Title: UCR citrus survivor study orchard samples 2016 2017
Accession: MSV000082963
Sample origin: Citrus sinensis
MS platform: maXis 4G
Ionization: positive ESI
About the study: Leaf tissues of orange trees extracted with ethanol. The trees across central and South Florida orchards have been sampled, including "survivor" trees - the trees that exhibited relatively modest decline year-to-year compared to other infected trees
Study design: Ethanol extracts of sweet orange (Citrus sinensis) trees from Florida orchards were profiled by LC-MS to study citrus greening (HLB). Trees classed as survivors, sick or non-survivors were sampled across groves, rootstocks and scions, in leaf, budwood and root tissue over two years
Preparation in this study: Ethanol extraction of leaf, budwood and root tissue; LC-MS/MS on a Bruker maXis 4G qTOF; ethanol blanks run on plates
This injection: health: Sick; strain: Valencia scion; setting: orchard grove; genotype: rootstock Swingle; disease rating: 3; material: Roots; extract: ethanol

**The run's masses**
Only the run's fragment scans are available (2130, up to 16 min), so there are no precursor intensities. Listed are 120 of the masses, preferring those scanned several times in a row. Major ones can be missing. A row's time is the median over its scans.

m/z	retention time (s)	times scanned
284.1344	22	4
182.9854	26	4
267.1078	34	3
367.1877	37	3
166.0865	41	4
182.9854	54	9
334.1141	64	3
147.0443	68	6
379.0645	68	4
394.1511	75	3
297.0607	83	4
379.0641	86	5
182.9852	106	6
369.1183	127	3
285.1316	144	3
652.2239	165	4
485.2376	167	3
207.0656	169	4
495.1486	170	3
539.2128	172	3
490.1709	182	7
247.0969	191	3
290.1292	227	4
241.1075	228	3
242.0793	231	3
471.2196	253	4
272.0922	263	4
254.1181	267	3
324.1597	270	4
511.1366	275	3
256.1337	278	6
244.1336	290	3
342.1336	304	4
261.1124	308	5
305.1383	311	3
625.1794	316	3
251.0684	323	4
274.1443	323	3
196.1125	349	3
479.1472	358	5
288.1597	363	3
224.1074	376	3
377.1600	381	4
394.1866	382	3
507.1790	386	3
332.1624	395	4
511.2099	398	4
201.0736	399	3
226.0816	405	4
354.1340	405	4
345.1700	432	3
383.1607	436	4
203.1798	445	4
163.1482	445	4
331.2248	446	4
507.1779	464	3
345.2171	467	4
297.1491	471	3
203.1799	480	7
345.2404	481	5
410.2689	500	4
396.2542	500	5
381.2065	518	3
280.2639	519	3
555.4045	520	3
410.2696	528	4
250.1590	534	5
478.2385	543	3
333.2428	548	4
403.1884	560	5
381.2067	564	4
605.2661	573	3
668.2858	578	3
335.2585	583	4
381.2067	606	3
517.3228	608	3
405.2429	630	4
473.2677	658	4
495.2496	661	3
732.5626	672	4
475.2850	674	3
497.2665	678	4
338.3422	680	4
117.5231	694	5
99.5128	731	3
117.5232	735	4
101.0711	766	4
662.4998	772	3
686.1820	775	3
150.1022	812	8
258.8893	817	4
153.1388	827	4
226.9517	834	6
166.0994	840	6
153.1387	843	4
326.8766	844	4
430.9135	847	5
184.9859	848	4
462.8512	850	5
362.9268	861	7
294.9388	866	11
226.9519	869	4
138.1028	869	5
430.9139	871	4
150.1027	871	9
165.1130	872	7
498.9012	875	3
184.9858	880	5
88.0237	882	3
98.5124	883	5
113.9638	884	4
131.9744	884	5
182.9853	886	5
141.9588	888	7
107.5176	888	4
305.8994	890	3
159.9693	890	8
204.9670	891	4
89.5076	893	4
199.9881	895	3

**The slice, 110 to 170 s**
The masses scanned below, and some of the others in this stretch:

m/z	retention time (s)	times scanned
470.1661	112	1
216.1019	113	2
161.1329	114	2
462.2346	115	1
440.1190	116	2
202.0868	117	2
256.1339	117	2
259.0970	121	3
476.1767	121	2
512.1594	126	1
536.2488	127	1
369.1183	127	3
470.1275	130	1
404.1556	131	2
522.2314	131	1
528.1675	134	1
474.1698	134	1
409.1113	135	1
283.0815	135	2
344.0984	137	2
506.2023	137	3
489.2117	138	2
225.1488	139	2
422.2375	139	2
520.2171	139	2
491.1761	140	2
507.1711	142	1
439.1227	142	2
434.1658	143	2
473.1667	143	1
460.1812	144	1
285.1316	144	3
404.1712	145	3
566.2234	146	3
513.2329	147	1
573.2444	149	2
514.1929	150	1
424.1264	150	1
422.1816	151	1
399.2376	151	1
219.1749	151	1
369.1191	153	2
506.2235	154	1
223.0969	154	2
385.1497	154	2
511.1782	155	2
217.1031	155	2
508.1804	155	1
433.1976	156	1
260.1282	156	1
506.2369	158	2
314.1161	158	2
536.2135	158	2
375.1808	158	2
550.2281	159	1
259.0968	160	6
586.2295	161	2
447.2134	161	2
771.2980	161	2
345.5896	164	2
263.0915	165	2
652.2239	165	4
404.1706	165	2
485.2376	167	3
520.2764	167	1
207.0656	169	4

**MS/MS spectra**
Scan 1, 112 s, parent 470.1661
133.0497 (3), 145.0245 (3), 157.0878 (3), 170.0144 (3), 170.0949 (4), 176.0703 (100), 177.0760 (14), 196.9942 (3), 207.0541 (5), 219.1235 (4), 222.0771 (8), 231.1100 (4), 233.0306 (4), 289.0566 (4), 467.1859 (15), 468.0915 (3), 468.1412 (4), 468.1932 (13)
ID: Tentative composition C21H28NO11+. This scan alone may not settle the call.
Peaks: 176.0703: C10H10NO2+; 219.1235: C10H19O5+; 222.0771: C11H12NO4+

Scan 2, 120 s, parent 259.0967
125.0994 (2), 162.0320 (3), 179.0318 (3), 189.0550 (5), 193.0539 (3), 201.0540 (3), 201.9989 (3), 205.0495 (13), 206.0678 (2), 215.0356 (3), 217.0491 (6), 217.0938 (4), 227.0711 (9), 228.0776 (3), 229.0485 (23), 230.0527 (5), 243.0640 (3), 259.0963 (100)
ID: Ion formula C15H15O4+; adduct and structure open.
Candidates for C15H14O4 [M+H]+, with the chance of each: Xanthoxyletin, COc1c2c(cc3oc(=O)ccc13)OC(C)(C)C=C2 (0.11); Alloxanthoxyletin, COc1cc2oc(=O)ccc2c2c1C=CC(C)(C)O2 (0.04); other (0.85)
Peaks: 189.0550: C11H9O3+ loss of C4H6O; 201.0540: C12H9O3+ loss of C3H6O; 205.0495: C11H9O4+ loss of C4H6; 215.0356: C12H7O4+ loss of C3H8; 217.0491: C12H9O4+ loss of C3H6; 227.0711: C14H11O3+ loss of CH4O; 229.0485: C13H9O4+ loss of C2H6; 243.0640: C14H11O4+ loss of CH4; 259.0963: precursor

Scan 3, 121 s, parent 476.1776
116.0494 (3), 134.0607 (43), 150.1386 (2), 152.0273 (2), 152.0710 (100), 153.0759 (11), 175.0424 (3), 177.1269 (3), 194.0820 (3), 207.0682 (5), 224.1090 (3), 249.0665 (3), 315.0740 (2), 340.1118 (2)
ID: Ion formula C20H30NO12+; adduct and structure open.
Peaks: 134.0607: C8H8NO+; 152.0710: C8H10NO2+

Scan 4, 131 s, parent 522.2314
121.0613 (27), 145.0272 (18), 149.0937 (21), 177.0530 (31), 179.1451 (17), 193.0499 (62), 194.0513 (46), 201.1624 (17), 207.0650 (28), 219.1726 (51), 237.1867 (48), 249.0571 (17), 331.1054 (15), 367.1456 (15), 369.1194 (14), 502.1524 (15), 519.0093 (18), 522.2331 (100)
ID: No formula scored well. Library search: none.

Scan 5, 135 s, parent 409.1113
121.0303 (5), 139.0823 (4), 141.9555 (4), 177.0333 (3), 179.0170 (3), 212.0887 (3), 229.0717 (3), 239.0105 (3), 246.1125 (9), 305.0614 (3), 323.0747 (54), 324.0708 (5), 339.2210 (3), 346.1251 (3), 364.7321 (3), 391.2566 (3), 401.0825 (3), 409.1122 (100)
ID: Tentative composition C17H22NaO10+. This scan alone may not settle the call.
Peaks: 229.0717: C10H13O6+; 305.0614: C13H14NaO7+; 409.1122: precursor

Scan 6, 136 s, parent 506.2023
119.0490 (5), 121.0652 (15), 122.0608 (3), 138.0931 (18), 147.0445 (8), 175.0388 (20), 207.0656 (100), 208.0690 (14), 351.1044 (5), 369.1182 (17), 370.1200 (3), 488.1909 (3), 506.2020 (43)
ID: Ion formula C25H32NO10+; adduct and structure open.
Peaks: 119.0490: C8H7O+; 121.0652: C8H9O+; 147.0445: C9H7O2+; 175.0388: C10H7O3+; 207.0656: C11H11O4+; 369.1182: C17H21O9+; 506.2020: precursor

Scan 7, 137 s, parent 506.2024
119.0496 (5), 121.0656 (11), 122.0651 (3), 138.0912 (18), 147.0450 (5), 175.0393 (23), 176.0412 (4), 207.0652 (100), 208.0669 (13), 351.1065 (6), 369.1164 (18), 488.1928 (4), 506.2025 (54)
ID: C25H32NO10+; most likely C25H31NO10 as [M+H]+. No structure assigned.
Candidates for C25H31NO10 [M+H]+, with the chance of each: COc1cc(C=CC(=O)OCC2OC(Oc3ccc(CCN)cc3)C(O)C(O)C2O)cc(OC)c1O (in silico) (0.19); other (0.81)
Peaks: 119.0496: C8H7O+; 121.0656: C8H9O+; 138.0912: C8H12NO+; 147.0450: C9H7O2+; 175.0393: C10H7O3+; 207.0652: C11H11O4+; 351.1065: C17H19O8+; 369.1164: C17H21O9+; 506.2025: precursor

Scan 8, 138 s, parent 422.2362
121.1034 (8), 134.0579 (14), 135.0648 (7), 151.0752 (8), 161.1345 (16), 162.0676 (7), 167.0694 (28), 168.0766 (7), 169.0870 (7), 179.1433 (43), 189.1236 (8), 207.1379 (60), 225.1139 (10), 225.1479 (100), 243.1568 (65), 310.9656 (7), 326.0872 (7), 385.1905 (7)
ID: C19H36NO9+; most likely C19H32O9 as [M+NH4]+. No structure assigned.
Peaks: 135.0648: C5H11O4+; 151.0752: C9H11O2+; 167.0694: C9H11O3+; 169.0870: C9H13O3+; 179.1433: C12H19O+; 207.1379: C13H19O2+; 225.1139: C12H17O4+; 225.1479: C13H21O3+

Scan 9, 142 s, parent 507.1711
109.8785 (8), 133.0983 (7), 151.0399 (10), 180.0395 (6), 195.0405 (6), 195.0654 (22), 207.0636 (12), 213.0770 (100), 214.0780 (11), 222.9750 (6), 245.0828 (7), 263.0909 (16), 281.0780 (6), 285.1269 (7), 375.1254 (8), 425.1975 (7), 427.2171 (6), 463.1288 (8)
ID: Tentative composition C21H31O14+.
Peaks: 151.0399: C8H7O3+; 195.0654: C10H11O4+; 213.0770: C10H13O5+; 245.0828: C14H13O4+; 263.0909: C14H15O5+

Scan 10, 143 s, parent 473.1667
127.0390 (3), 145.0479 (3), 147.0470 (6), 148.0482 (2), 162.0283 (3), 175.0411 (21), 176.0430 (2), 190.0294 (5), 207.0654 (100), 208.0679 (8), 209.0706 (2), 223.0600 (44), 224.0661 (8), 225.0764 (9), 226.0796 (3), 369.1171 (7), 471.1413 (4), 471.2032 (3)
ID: C21H29O12+; most likely C21H28O12 as [M+H]+. No structure assigned. This scan alone may not settle the call.
Candidates for C21H28O12 [M+H]+, with the chance of each: COc1cc(C=CC(=O)OCC2OC(OC(C)(C)C(=O)O)C(O)C(O)C2O)cc(OC)c1O (0.46); other (0.54)
Peaks: 207.0654: C11H11O4+; 223.0600: C11H11O5+; 225.0764: C11H13O5+; 369.1171: C17H21O9+

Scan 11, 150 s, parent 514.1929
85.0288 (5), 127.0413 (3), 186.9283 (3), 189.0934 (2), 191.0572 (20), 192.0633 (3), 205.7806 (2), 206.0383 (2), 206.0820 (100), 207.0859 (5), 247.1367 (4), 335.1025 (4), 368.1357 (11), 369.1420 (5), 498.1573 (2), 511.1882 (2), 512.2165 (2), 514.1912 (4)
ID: C23H32NO12+; most likely C23H31NO12 as [M+H]+. No structure assigned.
Candidates for C23H31NO12 [M+H]+, with the chance of each: COc1cc(=O)n(C)c2c(OC3OC(COC4OC(C)C(O)C(O)C4O)C(O)C(O)C3O)cccc12 (in silico) (0.14); other (0.86)
Peaks: 85.0288: C4H5O2+; 206.0820: C11H12NO3+; 368.1357: C17H22NO8+; 514.1912: precursor

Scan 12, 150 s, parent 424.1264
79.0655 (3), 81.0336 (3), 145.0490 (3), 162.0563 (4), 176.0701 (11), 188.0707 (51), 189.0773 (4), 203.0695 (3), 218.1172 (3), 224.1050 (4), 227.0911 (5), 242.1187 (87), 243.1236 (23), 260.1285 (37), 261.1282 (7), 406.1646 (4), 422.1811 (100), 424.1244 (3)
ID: Tentative composition C19H22NO10+. This scan alone may not settle the call.
Peaks: 162.0563: C9H8NO2+; 176.0701: C10H10NO2+; 188.0707: C11H10NO2+; 189.0773: C8H13O5+; 227.0911: C11H15O5+; 242.1187: C15H16NO2+; 260.1285: C15H18NO3+; 424.1244: precursor

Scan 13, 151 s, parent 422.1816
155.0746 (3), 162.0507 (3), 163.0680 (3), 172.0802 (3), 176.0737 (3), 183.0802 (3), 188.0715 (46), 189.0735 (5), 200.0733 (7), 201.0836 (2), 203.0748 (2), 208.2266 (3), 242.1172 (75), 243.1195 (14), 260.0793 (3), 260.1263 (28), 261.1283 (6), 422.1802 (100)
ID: C21H28NO8+; most likely C21H27NO8 as [M+H]+. No structure assigned.
Peaks: 188.0715: C11H10NO2+; 242.1172: C15H16NO2+; 260.0793: C10H14NO7+; 422.1802: precursor

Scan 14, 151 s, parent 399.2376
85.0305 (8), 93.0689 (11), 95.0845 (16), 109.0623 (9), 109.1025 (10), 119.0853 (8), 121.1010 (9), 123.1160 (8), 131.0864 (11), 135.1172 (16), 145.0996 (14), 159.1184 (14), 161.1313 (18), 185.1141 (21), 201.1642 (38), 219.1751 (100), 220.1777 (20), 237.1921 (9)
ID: C21H35O7+; most likely C21H34O7 as [M+H]+. No structure assigned.
Peaks: 93.0689: C7H9+; 95.0845: C7H11+; 109.1025: C8H13+; 119.0853: C9H11+; 121.1010: C9H13+; 123.1160: C9H15+; 131.0864: C10H11+; 135.1172: C10H15+; 159.1184: C12H15+; 201.1642: C15H21+; 219.1751: C15H23O+

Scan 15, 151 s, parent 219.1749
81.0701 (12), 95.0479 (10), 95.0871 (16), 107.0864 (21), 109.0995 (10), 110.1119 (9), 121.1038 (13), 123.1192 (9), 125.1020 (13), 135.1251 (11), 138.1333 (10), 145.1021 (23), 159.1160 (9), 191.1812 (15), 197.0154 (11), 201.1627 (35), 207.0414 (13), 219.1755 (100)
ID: Ion formula C15H23O+; adduct and structure open.
Peaks: 81.0701: C6H9+; 95.0479: C6H7O+; 95.0871: C7H11+; 107.0864: C8H11+; 145.1021: C11H13+ loss of C4H10O; 159.1160: C12H15+ loss of C3H8O; 191.1812: C14H23+ loss of CO; 201.1627: C15H21+ loss of H2O; 219.1755: precursor

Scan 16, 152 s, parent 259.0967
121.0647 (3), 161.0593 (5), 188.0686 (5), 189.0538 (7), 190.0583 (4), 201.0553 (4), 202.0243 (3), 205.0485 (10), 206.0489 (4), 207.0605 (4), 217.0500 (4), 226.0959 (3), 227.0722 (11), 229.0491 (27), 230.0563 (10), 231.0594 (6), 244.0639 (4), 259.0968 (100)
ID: Ion formula C15H15O4+; adduct and structure open. Likely class: Coumarins and derivatives.
Candidates for C15H14O4 [M+H]+, with the chance of each: 5-Methoxyseselin, COc1cc2c(c3oc(=O)ccc13)C=CC(C)(C)O2 (0.09); 4-methoxy-8,8-dimethylpyrano[2,3-f]chromen-2-one, COc1cc(=O)oc2c3c(ccc12)OC(C)(C)C=C3 (0.05); Xanthoxyletin, COc1c2c(cc3oc(=O)ccc13)OC(C)(C)C=C2 (0.03); other (0.83)
Peaks: 121.0647: C8H9O+; 161.0593: C10H9O2+ loss of C5H6O2; 189.0538: C11H9O3+ loss of C4H6O; 201.0553: C12H9O3+ loss of C3H6O; 205.0485: C11H9O4+ loss of C4H6; 217.0500: C12H9O4+ loss of C3H6; 227.0722: C14H11O3+ loss of CH4O; 229.0491: C13H9O4+ loss of C2H6; 259.0968: precursor

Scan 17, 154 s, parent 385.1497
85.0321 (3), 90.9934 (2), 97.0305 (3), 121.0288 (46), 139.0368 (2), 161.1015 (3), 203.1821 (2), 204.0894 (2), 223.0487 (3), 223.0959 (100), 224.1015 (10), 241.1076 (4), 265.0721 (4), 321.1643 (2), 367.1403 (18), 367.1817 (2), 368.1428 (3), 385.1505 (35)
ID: Ion formula C18H25O9+; adduct and structure open.
Peaks: 121.0288: C7H5O2+; 223.0959: C12H15O4+; 241.1076: C12H17O5+; 265.0721: C13H13O6+; 367.1403: C18H23O8+ loss of H2O; 385.1505: precursor

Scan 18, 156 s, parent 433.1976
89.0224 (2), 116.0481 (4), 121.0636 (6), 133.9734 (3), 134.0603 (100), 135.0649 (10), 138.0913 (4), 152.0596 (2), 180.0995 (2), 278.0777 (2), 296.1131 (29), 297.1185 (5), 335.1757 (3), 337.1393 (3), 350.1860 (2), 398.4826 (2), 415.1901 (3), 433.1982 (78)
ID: C22H29N2O7+; most likely C22H28N2O7 as [M+H]+. No structure assigned.
Candidates for C22H28N2O7 [M+H]+, with the chance of each: CNc1ccccc1C(=O)OCC1OC(Oc2ccc(CCN)cc2)C(O)C(O)C1O (in silico) (0.19); other (0.81)
Peaks: 121.0636: C8H9O+; 134.0603: C8H8NO+; 138.0913: C8H12NO+; 296.1131: C14H18NO6+; 433.1982: precursor

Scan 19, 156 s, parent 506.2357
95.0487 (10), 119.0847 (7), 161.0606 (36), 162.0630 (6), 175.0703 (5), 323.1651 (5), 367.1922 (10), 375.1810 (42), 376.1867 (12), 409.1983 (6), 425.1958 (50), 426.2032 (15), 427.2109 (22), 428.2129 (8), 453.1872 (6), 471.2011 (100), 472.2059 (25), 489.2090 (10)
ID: C26H36NO9+; most likely C26H32O9 as [M+NH4]+. No structure assigned.
Candidates for C26H32O9 [M+NH4]+, with the chance of each: Limonoate A-ring-lactone, CC1(C)OC2CC(=O)OCC23C1CC(=O)C1(C)C3CCC(C)(C(O)c2ccoc2)C12OC2C(=O)O (0.07); CC1(C)OC(=O)CC(O)C2(C)C1CC(=O)C1(C)C2C(O)CC2(C)C(c3ccoc3)OC(=O)C3OC321 (0.04); other (0.89)
Peaks: 95.0487: C6H7O+; 119.0847: C9H11+; 161.0606: C10H9O2+; 323.1651: C21H23O3+; 367.1922: C23H27O4+; 375.1810: C21H27O6+; 409.1983: C25H29O5+; 425.1958: C25H29O6+; 427.2109: C25H31O6+ loss of CH5NO3; 471.2011: C26H31O8+ loss of H2O + NH3; 489.2090: C26H33O9+ loss of NH3

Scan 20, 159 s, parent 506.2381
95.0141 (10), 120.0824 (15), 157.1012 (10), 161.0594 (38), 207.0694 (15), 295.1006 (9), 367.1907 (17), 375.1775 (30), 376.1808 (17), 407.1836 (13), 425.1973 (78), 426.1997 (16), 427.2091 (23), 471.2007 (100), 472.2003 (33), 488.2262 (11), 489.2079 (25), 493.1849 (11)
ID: Ion formula C26H36NO9+; adduct and structure open.
Peaks: 95.0141: C5H3O2+; 157.1012: C12H13+; 161.0594: C10H9O2+; 295.1006: C11H19O9+; 367.1907: C23H27O4+; 407.1836: C25H27O5+; 425.1973: C25H29O6+; 427.2091: C25H31O6+ loss of CH5NO3; 471.2007: C26H31O8+ loss of H2O + NH3; 472.2003: C25H30NO8+; 488.2262: C26H34NO8+ loss of H2O

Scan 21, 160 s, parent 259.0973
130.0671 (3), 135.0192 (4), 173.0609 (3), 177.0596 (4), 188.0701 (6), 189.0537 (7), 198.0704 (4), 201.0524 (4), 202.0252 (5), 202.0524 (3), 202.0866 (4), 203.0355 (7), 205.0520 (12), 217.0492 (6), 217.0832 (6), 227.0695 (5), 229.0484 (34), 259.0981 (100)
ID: Ion formula C15H15O4+; adduct and structure open.
Candidates for C15H14O4 [M+H]+, with the chance of each: 5-Methoxyseselin, COc1cc2c(c3oc(=O)ccc13)C=CC(C)(C)O2 (0.10); Alloxanthoxyletin, COc1cc2oc(=O)ccc2c2c1C=CC(C)(C)O2 (0.09); 4-methoxy-8,8-dimethylpyrano[2,3-f]chromen-2-one, COc1cc(=O)oc2c3c(ccc12)OC(C)(C)C=C3 (0.09); other (0.72)
Peaks: 173.0609: C11H9O2+ loss of C4H6O2; 189.0537: C11H9O3+ loss of C4H6O; 203.0355: C11H7O4+ loss of C4H8; 217.0492: C12H9O4+ loss of C3H6; 227.0695: C14H11O3+ loss of CH4O; 229.0484: C13H9O4+ loss of C2H6; 259.0981: precursor

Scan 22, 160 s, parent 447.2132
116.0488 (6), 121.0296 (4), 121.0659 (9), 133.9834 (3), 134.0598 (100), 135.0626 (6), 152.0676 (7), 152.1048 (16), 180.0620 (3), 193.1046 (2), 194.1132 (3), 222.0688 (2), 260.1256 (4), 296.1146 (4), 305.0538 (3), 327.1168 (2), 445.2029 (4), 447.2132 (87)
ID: C23H31N2O7+; most likely C23H30N2O7 as [M+H]+. No structure assigned.
Candidates for C23H30N2O7 [M+H]+, with the chance of each: CNCCc1ccc(OC2OC(COC(=O)c3ccccc3NC)C(O)C(O)C2O)cc1 (in silico) (0.18); other (0.82)
Peaks: 116.0488: C8H6N+; 121.0659: C8H9O+; 134.0598: C8H8NO+; 447.2132: precursor

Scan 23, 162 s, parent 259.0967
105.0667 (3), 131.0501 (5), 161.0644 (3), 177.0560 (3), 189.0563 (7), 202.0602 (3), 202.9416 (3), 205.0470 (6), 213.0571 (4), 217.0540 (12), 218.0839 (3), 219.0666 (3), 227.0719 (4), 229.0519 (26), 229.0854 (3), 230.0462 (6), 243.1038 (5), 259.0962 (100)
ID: Ion formula C15H15O4+; adduct and structure open.
Candidates for C15H14O4 [M+H]+, with the chance of each: 5-Methoxyseselin, COc1cc2c(c3oc(=O)ccc13)C=CC(C)(C)O2 (0.04); Ptaeroxylin, CC1=CCc2c(cc3oc(C)cc(=O)c3c2O)OC1 (0.04); Alloxanthoxyletin, COc1cc2oc(=O)ccc2c2c1C=CC(C)(C)O2 (0.04); other (0.88)
Peaks: 131.0501: C9H7O+; 177.0560: C10H9O3+ loss of C5H6O; 189.0563: C11H9O3+ loss of C4H6O; 219.0666: C12H11O4+ loss of C3H4; 227.0719: C14H11O3+ loss of CH4O; 229.0519: C13H9O4+ loss of C2H6; 229.0854: C14H13O3+ loss of CH2O; 259.0962: precursor

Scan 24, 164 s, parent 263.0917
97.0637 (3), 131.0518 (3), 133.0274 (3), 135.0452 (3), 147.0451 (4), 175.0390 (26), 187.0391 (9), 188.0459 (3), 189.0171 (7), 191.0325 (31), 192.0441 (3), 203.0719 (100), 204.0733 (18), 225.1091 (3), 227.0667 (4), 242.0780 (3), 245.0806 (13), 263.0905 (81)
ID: C14H15O5+; most likely C14H14O5 as [M+H]+. No structure assigned. Likely class: Coumarins and derivatives.
Peaks: 175.0390: C10H7O3+ loss of C4H8O2; 187.0391: C11H7O3+ loss of C3H8O2; 191.0325: C10H7O4+ loss of C4H8O; 203.0719: C12H11O3+ loss of C2H4O2; 245.0806: C14H13O4+ loss of H2O; 263.0905: precursor

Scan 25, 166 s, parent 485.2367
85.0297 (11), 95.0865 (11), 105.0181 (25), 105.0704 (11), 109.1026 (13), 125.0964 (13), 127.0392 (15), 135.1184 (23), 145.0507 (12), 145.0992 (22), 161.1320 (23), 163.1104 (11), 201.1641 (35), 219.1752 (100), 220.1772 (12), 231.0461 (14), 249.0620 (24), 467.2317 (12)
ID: Ion formula C24H37O10+; adduct and structure open.
Peaks: 85.0297: C4H5O2+; 95.0865: C7H11+; 105.0181: C3H5O4+; 105.0704: C8H9+; 109.1026: C8H13+; 125.0964: C8H13O+; 127.0392: C6H7O3+; 135.1184: C10H15+; 145.0507: C6H9O4+; 161.1320: C12H17+; 201.1641: C15H21+; 219.1752: C15H23O+; 249.0620: C9H13O8+; 467.2317: C24H35O9+ loss of H2O

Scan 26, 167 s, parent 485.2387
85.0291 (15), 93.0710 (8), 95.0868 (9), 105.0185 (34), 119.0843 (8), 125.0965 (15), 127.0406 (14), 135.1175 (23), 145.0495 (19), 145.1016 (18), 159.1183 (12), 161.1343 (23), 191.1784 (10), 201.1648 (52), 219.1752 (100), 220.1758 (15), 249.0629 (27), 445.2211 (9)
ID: Ion formula C24H37O10+; adduct and structure open.
Peaks: 85.0291: C4H5O2+; 93.0710: C7H9+; 95.0868: C7H11+; 105.0185: C3H5O4+; 119.0843: C9H11+; 125.0965: C8H13O+; 127.0406: C6H7O3+; 135.1175: C10H15+; 145.0495: C6H9O4+; 145.1016: C11H13+; 159.1183: C12H15+; 191.1784: C14H23+; 201.1648: C15H21+; 219.1752: C15H23O+; 249.0629: C9H13O8+

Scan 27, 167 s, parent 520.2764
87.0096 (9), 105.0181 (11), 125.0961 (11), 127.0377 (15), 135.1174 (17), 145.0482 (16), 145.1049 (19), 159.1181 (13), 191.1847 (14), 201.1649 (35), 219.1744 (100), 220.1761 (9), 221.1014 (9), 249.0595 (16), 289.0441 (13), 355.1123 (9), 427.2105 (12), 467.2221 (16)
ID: Tentative composition C24H42NO11+.
Peaks: 105.0181: C3H5O4+; 125.0961: C8H13O+; 135.1174: C10H15+; 159.1181: C12H15+; 201.1649: C15H21+; 219.1744: C15H23O+; 221.1014: C9H17O6+; 249.0595: C9H13O8+

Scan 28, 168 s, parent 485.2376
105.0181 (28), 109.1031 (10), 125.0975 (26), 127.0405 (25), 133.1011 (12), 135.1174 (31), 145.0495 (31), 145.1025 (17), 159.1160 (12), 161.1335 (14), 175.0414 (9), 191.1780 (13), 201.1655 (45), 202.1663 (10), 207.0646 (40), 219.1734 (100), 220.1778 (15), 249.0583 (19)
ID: Ion formula C24H37O10+; adduct and structure open.
Peaks: 105.0181: C3H5O4+; 125.0975: C8H13O+; 127.0405: C6H7O3+; 133.1011: C10H13+; 135.1174: C10H15+; 145.0495: C6H9O4+; 145.1025: C11H13+; 159.1160: C12H15+; 161.1335: C12H17+; 201.1655: C15H21+; 207.0646: C11H11O4+; 219.1734: C15H23O+

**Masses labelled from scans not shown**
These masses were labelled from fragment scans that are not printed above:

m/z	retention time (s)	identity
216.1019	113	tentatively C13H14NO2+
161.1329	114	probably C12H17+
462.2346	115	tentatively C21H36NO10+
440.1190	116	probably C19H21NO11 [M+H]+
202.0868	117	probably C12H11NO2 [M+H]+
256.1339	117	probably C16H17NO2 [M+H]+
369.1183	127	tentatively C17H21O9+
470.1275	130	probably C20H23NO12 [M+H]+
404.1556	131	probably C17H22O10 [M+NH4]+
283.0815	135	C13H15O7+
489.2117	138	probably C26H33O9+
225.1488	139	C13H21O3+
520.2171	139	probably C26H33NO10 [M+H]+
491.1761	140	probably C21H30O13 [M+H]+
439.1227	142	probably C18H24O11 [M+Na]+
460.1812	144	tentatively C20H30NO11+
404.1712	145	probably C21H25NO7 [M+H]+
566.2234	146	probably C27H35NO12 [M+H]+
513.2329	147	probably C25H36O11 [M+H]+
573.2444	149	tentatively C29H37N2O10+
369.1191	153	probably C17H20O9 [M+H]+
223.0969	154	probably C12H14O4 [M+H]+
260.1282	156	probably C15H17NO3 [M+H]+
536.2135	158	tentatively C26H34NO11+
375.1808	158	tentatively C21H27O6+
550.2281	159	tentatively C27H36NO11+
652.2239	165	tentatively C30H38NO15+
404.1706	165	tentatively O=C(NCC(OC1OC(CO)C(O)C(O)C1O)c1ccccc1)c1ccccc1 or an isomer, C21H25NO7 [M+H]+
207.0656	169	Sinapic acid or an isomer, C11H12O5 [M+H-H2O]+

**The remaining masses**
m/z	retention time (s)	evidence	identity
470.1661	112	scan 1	tentatively C21H28NO11+
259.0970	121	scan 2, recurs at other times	C15H15O4+ (perhaps background, or a peak's tail)
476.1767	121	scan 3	C20H30NO12+
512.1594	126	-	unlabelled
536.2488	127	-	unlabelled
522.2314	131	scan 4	unlabelled
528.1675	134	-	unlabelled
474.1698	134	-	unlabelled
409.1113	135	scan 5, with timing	probably [M+Na]+ of the molecule that gives 404.1556 (C17H22O10)
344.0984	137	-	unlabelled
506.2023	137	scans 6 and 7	probably C25H31NO10 [M+H]+
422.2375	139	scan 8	probably C19H32O9 [M+NH4]+
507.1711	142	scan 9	tentatively C21H31O14+
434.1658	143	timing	probably [M+NH4]+ of the molecule that gives 439.1227 (C18H24O11)
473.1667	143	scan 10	probably C21H28O12 [M+H]+
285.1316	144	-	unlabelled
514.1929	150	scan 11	probably C23H31NO12 [M+H]+
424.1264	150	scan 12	tentatively C19H22NO10+
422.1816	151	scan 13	probably C21H27NO8 [M+H]+
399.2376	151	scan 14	probably C21H34O7 [M+H]+
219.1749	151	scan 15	C15H23O+
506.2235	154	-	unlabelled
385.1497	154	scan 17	C18H25O9+
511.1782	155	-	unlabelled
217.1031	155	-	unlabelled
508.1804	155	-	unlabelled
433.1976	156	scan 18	probably C22H28N2O7 [M+H]+
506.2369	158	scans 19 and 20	probably C26H32O9 [M+NH4]+
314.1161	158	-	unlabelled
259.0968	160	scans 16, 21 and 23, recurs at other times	C15H15O4+ (perhaps background, or a peak's tail)
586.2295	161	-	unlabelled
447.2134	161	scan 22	probably C23H30N2O7 [M+H]+
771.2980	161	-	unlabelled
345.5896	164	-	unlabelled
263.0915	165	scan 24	probably C14H14O5 [M+H]+
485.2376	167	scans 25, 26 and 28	C24H37O10+
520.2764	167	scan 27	tentatively C24H42NO11+

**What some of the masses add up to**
- At 131 s, 2 masses probably come from one molecule, C17H22O10: 404.1556 [M+NH4]+ and 409.1113 [M+Na]+.
- At 142 s, 2 masses probably come from one molecule, C18H24O11: 439.1227 [M+Na]+ and 434.1658 [M+NH4]+.